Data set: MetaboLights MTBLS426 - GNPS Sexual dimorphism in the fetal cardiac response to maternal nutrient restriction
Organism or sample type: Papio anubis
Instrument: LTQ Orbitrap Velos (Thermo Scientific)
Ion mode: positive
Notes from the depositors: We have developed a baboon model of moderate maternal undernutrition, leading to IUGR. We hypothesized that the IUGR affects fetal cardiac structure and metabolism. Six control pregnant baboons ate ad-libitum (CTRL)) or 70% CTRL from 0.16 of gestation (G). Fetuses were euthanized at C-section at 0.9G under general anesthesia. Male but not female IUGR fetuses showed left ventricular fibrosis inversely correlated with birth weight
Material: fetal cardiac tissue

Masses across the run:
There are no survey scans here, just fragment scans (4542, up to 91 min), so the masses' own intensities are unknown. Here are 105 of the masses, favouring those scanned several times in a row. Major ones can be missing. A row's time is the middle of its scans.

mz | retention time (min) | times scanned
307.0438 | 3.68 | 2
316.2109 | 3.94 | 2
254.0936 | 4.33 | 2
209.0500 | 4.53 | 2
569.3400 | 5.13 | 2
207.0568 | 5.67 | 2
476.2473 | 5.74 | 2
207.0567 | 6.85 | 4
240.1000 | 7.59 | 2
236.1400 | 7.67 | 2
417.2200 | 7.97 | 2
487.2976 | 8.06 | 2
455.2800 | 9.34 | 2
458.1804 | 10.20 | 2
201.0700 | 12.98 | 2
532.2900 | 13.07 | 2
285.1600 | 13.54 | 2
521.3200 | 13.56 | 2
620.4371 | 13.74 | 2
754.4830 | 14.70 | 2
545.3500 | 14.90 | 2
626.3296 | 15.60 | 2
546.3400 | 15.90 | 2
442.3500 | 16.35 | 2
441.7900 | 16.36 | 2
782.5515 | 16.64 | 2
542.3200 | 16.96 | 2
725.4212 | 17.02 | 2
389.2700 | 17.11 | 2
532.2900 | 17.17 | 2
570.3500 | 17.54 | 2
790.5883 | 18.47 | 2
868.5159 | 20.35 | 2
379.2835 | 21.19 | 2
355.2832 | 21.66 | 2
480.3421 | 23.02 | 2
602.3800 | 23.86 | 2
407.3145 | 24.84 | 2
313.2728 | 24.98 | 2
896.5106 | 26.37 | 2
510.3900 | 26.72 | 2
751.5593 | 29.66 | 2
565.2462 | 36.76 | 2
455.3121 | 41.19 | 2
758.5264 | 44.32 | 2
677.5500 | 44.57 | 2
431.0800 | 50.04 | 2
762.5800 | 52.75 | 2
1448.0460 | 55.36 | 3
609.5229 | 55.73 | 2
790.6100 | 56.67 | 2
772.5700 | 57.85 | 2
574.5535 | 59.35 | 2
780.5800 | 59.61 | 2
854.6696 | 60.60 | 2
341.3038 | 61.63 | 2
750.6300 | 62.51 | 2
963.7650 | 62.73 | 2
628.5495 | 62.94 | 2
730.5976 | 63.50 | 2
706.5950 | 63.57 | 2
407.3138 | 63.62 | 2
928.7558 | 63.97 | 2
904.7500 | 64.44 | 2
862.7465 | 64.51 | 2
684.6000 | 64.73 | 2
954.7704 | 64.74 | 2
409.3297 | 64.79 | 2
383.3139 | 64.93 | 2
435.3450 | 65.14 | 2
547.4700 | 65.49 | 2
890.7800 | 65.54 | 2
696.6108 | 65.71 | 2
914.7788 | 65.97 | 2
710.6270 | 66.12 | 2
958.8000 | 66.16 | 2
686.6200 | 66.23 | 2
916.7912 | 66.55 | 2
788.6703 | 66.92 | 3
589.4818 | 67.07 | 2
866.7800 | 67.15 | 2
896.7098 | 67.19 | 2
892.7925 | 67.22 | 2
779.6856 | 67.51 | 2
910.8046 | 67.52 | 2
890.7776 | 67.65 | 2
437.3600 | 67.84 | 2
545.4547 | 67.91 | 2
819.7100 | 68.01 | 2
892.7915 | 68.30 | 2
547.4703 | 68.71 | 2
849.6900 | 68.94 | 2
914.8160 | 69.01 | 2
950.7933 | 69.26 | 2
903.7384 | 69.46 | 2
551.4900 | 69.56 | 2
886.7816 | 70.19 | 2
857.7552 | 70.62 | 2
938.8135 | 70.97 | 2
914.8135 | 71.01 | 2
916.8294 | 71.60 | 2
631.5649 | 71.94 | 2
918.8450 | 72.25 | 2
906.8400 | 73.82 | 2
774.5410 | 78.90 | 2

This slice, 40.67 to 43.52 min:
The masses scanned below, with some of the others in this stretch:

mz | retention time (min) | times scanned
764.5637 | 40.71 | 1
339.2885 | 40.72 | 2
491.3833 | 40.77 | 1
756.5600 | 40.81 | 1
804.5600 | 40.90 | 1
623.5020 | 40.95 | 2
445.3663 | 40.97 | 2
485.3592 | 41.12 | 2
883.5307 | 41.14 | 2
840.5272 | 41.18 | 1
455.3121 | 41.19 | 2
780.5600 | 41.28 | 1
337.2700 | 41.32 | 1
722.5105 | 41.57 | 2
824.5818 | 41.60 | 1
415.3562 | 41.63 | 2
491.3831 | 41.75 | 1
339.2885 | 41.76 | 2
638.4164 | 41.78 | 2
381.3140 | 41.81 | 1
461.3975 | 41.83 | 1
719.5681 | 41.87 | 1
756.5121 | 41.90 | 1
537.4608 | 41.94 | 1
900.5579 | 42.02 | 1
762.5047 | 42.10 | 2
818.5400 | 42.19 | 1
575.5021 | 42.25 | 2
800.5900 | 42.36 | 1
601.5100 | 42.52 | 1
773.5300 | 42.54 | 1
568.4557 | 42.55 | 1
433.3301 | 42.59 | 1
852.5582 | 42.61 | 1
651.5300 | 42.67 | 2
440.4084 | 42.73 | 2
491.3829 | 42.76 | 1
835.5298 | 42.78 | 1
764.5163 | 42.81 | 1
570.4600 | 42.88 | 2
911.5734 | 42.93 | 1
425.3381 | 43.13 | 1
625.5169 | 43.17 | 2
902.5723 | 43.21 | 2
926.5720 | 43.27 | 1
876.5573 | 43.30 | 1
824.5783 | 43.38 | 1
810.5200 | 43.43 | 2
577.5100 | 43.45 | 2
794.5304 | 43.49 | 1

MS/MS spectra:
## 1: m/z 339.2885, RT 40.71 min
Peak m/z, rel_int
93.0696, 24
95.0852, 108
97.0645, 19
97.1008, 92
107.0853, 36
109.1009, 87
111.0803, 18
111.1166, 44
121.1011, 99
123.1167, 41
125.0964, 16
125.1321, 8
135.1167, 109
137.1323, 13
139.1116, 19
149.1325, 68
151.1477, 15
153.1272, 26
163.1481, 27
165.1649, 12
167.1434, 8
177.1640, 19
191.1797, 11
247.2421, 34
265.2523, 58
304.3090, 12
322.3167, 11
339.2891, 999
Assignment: The ion is C21H39O3+.
Assigned peaks: 93.0696 C7H9+; 95.0852 C7H11+; 97.0645 C6H9O+; 97.1008 C7H13+; 107.0853 C8H11+; 109.1009 C8H13+; 111.0803 C7H11O+; 111.1166 C8H15+; 121.1011 C9H13+; 123.1167 C9H15+; 125.0964 C8H13O+; 125.1321 C9H17+; 135.1167 C10H15+; 137.1323 C10H17+; 139.1116 C9H15O+; 149.1325 C11H17+; 151.1477 C11H19+; 153.1272 C10H17O+; 163.1481 C12H19+; 167.1434 C11H19O+; 177.1640 C13H21+; 191.1797 C14H23+; 247.2421 C18H31+; 265.2523 C18H33O+; 339.2891 precursor

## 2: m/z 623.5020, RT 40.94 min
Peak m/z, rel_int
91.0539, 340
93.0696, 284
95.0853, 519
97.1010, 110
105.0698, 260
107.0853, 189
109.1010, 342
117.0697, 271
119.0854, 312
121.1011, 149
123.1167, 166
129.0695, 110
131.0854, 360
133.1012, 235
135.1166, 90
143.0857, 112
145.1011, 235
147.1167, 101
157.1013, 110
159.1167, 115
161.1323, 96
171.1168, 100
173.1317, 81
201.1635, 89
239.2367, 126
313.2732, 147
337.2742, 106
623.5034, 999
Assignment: Ion C41H67O4+, likely [M+H-H2O]+ of C41H68O5; structure open. Class: Glycerolipids.
Assigned peaks: 91.0539 C7H7+; 93.0696 C7H9+; 95.0853 C7H11+; 97.1010 C7H13+; 105.0698 C8H9+; 107.0853 C8H11+; 109.1010 C8H13+; 117.0697 C9H9+; 119.0854 C9H11+; 121.1011 C9H13+; 123.1167 C9H15+; 129.0695 C10H9+; 131.0854 C10H11+; 133.1012 C10H13+; 135.1166 C10H15+; 143.0857 C11H11+; 145.1011 C11H13+; 147.1167 C11H15+; 157.1013 C12H13+; 159.1167 C12H15+; 161.1323 C12H17+; 171.1168 C13H15+; 173.1317 C13H17+; 201.1635 C15H21+; 239.2367 C16H31O+; 313.2732 C19H37O3+; 337.2742 C21H37O3+; 623.5034 precursor

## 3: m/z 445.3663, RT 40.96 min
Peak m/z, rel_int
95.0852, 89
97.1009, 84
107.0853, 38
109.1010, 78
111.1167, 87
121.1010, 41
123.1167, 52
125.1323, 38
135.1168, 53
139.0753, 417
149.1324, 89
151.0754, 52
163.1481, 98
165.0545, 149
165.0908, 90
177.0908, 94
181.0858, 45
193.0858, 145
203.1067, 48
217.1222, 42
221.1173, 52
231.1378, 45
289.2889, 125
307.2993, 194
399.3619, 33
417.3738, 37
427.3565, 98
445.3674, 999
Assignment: The ion is C29H49O3+.
Assigned peaks: 95.0852 C7H11+; 97.1009 C7H13+; 107.0853 C8H11+; 109.1010 C8H13+; 111.1167 C8H15+; 121.1010 C9H13+; 123.1167 C9H15+; 125.1323 C9H17+; 135.1168 C10H15+; 139.0753 C8H11O2+; 149.1324 C11H17+; 151.0754 C9H11O2+; 163.1481 C12H19+; 165.0545 C9H9O3+; 165.0908 C10H13O2+; 177.0908 C11H13O2+; 181.0858 C10H13O3+; 193.0858 C11H13O3+; 203.1067 C13H15O2+; 217.1222 C14H17O2+; 221.1173 C13H17O3+; 231.1378 C15H19O2+; 289.2889 C21H37+; 307.2993 C21H39O+; 399.3619 C28H47O+; 417.3738 C28H49O2+; 427.3565 C29H47O2+; 445.3674 precursor

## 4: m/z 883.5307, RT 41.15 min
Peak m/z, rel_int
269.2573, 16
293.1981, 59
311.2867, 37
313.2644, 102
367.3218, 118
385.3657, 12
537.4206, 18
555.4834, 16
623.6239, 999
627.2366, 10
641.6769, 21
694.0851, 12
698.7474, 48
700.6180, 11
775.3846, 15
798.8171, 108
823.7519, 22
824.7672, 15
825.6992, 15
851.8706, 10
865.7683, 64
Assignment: The ion is C47H80O13P+. This scan alone may not settle the call. Much of the strong signal is not assigned to this ion.

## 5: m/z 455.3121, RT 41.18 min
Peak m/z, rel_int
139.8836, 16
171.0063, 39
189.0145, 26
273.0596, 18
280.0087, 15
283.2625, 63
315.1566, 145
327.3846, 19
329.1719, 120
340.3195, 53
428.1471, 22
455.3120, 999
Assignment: Ion formula probably C27H44NaO4+. This ion alone may not settle the call.
Assigned peaks: 283.2625 C18H35O2+; 315.1566 C17H24NaO4+; 329.1719 C18H26NaO4+; 455.3120 precursor

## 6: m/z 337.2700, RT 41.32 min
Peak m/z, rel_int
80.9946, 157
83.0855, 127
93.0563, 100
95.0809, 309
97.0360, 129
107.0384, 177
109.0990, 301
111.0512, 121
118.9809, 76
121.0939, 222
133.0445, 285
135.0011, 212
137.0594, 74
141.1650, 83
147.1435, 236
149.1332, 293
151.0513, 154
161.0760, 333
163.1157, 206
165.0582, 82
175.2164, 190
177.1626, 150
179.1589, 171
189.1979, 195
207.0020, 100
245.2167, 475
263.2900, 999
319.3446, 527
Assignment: Fragments with one fitting formula: 83.0855 C6H11+.

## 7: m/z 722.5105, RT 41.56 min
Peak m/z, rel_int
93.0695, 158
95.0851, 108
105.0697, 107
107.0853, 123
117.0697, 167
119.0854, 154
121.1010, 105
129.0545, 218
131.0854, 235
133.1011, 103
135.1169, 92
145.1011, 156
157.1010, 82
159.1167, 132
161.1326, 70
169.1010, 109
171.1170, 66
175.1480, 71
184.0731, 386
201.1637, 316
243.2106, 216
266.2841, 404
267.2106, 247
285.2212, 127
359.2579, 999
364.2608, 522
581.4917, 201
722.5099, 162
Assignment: The ion is C41H73NO7P+. Class: Glycerophospholipids.
Assigned peaks: 93.0695 C7H9+; 95.0851 C7H11+; 105.0697 C8H9+; 107.0853 C8H11+; 117.0697 C9H9+; 119.0854 C9H11+; 121.1010 C9H13+; 129.0545 C6H9O3+; 131.0854 C10H11+; 133.1011 C10H13+; 135.1169 C10H15+; 145.1011 C11H13+; 157.1010 C12H13+; 159.1167 C12H15+; 161.1326 C12H17+; 169.1010 C13H13+; 171.1170 C13H15+; 175.1480 C13H19+; 184.0731 C5H15NO4P+; 201.1637 C15H21+; 243.2106 C18H27+; 266.2841 C18H36N+; 267.2106 C20H27+; 285.2212 C20H29O+; 359.2579 C23H35O3+; 364.2608 C18H39NO4P+; 581.4917 C39H65O3+; 722.5099 precursor

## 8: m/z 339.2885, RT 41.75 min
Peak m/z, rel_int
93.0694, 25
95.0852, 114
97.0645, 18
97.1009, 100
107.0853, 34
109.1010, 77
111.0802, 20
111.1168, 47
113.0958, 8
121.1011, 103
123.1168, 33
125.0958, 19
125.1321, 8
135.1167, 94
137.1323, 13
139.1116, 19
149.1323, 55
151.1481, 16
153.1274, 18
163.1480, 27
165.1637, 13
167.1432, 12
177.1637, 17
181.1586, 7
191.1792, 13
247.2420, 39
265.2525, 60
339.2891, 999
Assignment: Ion C21H39O3+, likely [M+H-H2O]+ of C21H40O4; structure open.
Assigned peaks: 93.0694 C7H9+; 95.0852 C7H11+; 97.0645 C6H9O+; 97.1009 C7H13+; 107.0853 C8H11+; 109.1010 C8H13+; 111.0802 C7H11O+; 111.1168 C8H15+; 113.0958 C7H13O+; 121.1011 C9H13+; 123.1168 C9H15+; 125.0958 C8H13O+; 125.1321 C9H17+; 135.1167 C10H15+; 137.1323 C10H17+; 139.1116 C9H15O+; 149.1323 C11H17+; 151.1481 C11H19+; 153.1274 C10H17O+; 163.1480 C12H19+; 165.1637 C12H21+; 167.1432 C11H19O+; 177.1637 C13H21+; 181.1586 C12H21O+; 191.1792 C14H23+; 247.2420 C18H31+; 265.2525 C18H33O+; 339.2891 precursor

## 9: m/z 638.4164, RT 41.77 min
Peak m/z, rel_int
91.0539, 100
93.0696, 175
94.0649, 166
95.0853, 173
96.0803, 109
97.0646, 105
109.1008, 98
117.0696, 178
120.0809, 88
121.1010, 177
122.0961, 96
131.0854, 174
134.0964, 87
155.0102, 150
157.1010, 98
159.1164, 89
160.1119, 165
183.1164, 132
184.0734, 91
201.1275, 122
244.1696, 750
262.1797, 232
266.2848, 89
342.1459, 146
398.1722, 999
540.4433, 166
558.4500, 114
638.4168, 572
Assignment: Candidate ion formulas, none certain: C35H61NO7P+ 0.73. The first would be C35H60NO7P as [M+H]+. If C35H61NO7P+: assigned product ions: 558.4500 C35H60NO4+, 540.4433 C35H58NO3+, 398.1722 C19H29NO6P+, 342.1459 C16H25NO5P+, 266.2848 C18H36N+, 262.1797 C16H24NO2+, 244.1696 C16H22NO+, 201.1275 C14H17O+, 184.0734 C5H15NO4P+, 183.1164 C14H15+, 160.1119 C11H14N+, 159.1164 C12H15+, 157.1010 C12H13+, 155.0102 C3H8O5P+, 134.0964 C9H12N+, 131.0854 C10H11+, 122.0961 C8H12N+, 121.1010 C9H13+, 120.0809 C8H10N+, 117.0696 C9H9+, 109.1008 C8H13+, 97.0646 C6H9O+, 96.0803 C6H10N+, 95.0853 C7H11+, 94.0649 C6H8N+, 93.0696 C7H9+, 91.0539 C7H7+. Mass differences fit HPO3 to 558.4500, H3PO4 to 540.4433.

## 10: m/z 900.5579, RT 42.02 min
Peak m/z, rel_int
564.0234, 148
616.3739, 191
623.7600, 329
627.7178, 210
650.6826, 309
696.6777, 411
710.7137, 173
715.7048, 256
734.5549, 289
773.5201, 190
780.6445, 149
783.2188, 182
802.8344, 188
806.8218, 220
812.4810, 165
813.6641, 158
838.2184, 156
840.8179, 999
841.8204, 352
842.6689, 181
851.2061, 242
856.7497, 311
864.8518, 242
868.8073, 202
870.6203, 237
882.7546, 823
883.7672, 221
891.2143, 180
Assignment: Ion formula probably C47H83NO13P+. This ion alone may not settle the call. Much of the strong signal is not assigned to this ion.

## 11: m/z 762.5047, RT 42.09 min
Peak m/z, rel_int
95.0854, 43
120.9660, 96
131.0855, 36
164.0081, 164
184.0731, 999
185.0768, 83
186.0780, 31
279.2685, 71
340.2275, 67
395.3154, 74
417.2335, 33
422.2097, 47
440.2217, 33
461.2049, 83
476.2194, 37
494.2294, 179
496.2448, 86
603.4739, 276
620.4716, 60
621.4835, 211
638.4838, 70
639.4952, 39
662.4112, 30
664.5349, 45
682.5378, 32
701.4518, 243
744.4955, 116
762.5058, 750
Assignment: Ion formula probably C43H73NO8P+. Class: Glycerophospholipids.
Assigned peaks: 95.0854 C7H11+; 184.0731 C5H15NO4P+; 279.2685 C19H35O+; 340.2275 C22H30NO2+; 395.3154 C24H43O4+; 422.2097 C22H33NO5P+; 494.2294 C25H37NO7P+; 496.2448 C25H39NO7P+; 701.4518 C41H66O7P+; 744.4955 C43H71NO7P+; 762.5058 precursor

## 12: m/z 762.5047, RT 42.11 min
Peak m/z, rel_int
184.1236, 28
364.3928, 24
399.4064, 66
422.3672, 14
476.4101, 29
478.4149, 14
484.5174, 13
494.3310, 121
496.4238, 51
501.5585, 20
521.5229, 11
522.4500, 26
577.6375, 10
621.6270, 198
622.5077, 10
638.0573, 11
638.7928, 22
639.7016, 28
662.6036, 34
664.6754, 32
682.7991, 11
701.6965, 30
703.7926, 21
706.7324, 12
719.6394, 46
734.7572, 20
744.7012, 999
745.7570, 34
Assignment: Ion formula probably C43H73NO8P+. This scan alone may not settle the call. Much of the strong signal is not assigned to this ion.

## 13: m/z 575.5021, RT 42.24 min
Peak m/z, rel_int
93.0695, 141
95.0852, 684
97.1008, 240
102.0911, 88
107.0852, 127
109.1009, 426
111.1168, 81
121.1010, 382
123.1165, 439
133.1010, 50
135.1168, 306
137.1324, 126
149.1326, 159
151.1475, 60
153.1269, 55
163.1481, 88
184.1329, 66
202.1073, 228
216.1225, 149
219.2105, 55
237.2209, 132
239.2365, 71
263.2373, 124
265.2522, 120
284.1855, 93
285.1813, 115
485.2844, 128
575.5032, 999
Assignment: Ion C37H67O4+, likely [M+H-H2O]+ of C37H68O5; structure open. Class: Glycerolipids.
Assigned peaks: 93.0695 C7H9+; 95.0852 C7H11+; 97.1008 C7H13+; 107.0852 C8H11+; 109.1009 C8H13+; 111.1168 C8H15+; 121.1010 C9H13+; 123.1165 C9H15+; 133.1010 C10H13+; 135.1168 C10H15+; 137.1324 C10H17+; 149.1326 C11H17+; 151.1475 C11H19+; 153.1269 C10H17O+; 163.1481 C12H19+; 219.2105 C16H27+; 237.2209 C16H29O+; 239.2365 C16H31O+; 263.2373 C18H31O+; 265.2522 C18H33O+; 575.5032 precursor

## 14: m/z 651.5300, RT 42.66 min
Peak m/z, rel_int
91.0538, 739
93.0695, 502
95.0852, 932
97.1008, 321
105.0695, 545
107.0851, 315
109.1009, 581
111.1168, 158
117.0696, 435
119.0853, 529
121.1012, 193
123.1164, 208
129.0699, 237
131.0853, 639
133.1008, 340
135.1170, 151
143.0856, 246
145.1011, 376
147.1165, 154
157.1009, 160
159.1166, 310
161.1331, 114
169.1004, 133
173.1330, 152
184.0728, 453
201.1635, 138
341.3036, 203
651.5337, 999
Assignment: Candidate ion formulas, none certain: C43H71O4+ 0.23. Fragments with one fitting formula: 173.1330 C13H17+, 169.1004 C13H13+, 161.1331 C12H17+, 159.1166 C12H15+, 157.1009 C12H13+, 147.1165 C11H15+, 145.1011 C11H13+, 143.0856 C11H11+, 135.1170 C10H15+, 133.1008 C10H13+, 131.0853 C10H11+, 129.0699 C10H9+, 123.1164 C9H15+, 121.1012 C9H13+, 119.0853 C9H11+, 117.0696 C9H9+, 111.1168 C8H15+, 109.1009 C8H13+, 107.0851 C8H11+, 105.0695 C8H9+, 97.1008 C7H13+, 95.0852 C7H11+, 93.0695 C7H9+, 91.0538 C7H7+. Often a marker: 91.0538 (benzyl or tropylium); isomers are possible.

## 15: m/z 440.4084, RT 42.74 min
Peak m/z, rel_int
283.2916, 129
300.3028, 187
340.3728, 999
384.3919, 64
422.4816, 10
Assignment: The ion is C27H54NO3+. This scan alone may not settle the call.

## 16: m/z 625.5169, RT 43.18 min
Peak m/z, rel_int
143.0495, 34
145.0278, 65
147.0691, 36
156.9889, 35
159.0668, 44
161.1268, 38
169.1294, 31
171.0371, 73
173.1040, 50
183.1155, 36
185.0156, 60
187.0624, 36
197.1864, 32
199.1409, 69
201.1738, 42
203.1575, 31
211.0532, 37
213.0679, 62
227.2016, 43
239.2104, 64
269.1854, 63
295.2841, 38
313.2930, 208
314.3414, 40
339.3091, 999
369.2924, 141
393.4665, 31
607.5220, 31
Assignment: The ion is C41H69O4+. This scan alone may not settle the call. Much of the strong signal is not assigned to this ion.

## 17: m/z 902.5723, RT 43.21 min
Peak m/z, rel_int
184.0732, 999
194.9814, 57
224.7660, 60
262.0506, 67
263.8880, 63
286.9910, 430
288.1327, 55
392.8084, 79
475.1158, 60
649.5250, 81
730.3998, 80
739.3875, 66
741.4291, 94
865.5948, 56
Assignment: Ion formula probably C47H85NO13P+. This ion alone may not settle the call.
Assigned peaks: 184.0732 C5H15NO4P+; 286.9910 C9H5NO10+•; 649.5250 C36H73O9+

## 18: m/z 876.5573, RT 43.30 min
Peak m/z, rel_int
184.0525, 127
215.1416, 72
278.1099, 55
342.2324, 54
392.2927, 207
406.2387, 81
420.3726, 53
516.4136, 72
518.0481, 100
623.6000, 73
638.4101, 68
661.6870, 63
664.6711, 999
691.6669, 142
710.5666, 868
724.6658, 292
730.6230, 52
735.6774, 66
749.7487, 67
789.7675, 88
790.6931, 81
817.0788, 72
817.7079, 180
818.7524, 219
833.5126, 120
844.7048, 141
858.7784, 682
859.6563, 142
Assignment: Ion formula probably C45H83NO13P+. Much of the strong signal is not assigned to this ion.

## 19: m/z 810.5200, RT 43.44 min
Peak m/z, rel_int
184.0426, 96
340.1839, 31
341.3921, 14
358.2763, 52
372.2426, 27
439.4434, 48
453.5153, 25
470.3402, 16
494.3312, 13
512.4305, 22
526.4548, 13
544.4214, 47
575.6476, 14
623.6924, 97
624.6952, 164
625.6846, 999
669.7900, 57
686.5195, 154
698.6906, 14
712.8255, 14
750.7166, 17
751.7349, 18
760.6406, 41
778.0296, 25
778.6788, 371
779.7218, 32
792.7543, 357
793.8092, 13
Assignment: Ion formula probably C42H78NNaO10P+. This scan alone may not settle the call. Much of the strong signal is not assigned to this ion.

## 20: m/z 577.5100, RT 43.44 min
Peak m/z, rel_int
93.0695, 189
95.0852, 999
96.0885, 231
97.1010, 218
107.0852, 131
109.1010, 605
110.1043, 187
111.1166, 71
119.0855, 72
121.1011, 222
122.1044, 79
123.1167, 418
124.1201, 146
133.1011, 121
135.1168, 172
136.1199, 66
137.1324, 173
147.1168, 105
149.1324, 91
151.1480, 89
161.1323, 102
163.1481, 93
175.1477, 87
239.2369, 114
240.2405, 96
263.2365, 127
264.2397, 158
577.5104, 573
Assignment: Candidate ion formulas, none certain: C37H70O2P+ 0.50; C36H69N2OS+ 0.48. Fragments with one fitting formula: 163.1481 C12H19+, 161.1323 C12H17+, 151.1480 C11H19+, 149.1324 C11H17+, 147.1168 C11H15+, 137.1324 C10H17+, 135.1168 C10H15+, 133.1011 C10H13+, 123.1167 C9H15+, 121.1011 C9H13+, 119.0855 C9H11+, 111.1166 C8H15+, 109.1010 C8H13+, 107.0852 C8H11+, 97.1010 C7H13+, 95.0852 C7H11+, 93.0695 C7H9+.

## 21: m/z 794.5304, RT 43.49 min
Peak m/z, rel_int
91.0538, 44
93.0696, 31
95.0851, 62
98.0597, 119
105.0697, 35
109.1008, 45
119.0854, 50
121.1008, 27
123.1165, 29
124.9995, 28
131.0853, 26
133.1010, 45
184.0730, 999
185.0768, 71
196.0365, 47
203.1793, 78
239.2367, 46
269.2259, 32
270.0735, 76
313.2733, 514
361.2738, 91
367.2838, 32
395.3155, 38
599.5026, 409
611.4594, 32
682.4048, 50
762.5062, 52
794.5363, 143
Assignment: Likely the lipid PS O-38:6 (C44H76NO9P, [M+H]+).
Assigned peaks: 91.0538 C7H7+; 95.0851 C7H11+; 98.0597 C5H8NO+; 109.1008 C8H13+; 119.0854 C9H11+; 133.1010 C10H13+; 184.0730 C5H15NO4P+; 196.0365 C5H11NO5P+; 203.1793 C15H23+; 239.2367 C16H31O+; 270.0735 C8H17NO7P+; 313.2733 C19H37O3+; 361.2738 C23H37O3+; 599.5026 C39H67O4+; 682.4048 C36H61NO9P+; 762.5062 C43H73NO8P+; 794.5363 precursor

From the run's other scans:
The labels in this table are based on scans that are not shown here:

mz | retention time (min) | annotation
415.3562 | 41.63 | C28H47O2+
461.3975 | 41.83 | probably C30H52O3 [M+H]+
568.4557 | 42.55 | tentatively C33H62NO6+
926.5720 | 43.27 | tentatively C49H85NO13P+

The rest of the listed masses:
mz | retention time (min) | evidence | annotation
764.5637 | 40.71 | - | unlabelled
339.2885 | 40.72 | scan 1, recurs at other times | C21H39O3+ (perhaps background, or a peak's tail)
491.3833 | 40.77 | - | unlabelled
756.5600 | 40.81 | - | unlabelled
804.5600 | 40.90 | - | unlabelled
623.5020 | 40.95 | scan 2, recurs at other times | probably C41H68O5 [M+H-H2O]+ (perhaps background, or a peak's tail)
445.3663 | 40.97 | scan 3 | C29H49O3+
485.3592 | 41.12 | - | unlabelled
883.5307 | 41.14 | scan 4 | probably C47H80O13P+ (the spectrum may be mixed)
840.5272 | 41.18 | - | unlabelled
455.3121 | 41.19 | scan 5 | tentatively C27H44NaO4+
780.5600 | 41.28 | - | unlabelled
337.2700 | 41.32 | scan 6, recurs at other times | unlabelled (perhaps background, or a peak's tail)
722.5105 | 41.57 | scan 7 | C41H73NO7P+
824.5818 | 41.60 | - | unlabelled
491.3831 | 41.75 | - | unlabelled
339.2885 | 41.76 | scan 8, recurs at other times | probably C21H40O4 [M+H-H2O]+ (perhaps background, or a peak's tail)
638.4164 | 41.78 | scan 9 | unlabelled
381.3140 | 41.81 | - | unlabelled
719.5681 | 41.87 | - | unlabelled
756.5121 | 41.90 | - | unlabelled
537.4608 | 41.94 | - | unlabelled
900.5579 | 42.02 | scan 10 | tentatively C47H83NO13P+ (the spectrum may be mixed)
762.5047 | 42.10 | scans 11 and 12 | tentatively C43H73NO8P+
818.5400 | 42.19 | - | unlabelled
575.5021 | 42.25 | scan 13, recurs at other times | probably C37H68O5 [M+H-H2O]+ (perhaps background, or a peak's tail)
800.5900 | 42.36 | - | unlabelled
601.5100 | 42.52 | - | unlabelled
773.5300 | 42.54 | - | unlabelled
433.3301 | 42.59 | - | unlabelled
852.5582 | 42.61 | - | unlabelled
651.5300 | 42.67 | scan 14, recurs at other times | unlabelled (perhaps background, or a peak's tail)
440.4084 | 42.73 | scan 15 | probably C27H54NO3+
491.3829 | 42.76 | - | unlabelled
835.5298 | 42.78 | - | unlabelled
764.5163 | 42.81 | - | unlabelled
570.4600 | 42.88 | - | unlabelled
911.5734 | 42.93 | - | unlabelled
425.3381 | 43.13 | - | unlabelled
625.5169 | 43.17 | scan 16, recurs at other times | probably C41H69O4+ (the spectrum may be mixed) (perhaps background, or a peak's tail)
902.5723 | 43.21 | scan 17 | tentatively C47H85NO13P+
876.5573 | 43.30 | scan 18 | tentatively C45H83NO13P+ (the spectrum may be mixed)
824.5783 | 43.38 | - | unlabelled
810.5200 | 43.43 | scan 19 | tentatively C42H78NNaO10P+ (the spectrum may be mixed)
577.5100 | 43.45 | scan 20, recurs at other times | unlabelled (perhaps background, or a peak's tail)
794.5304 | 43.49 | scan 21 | likely PS O-38:6, C44H76NO9P [M+H]+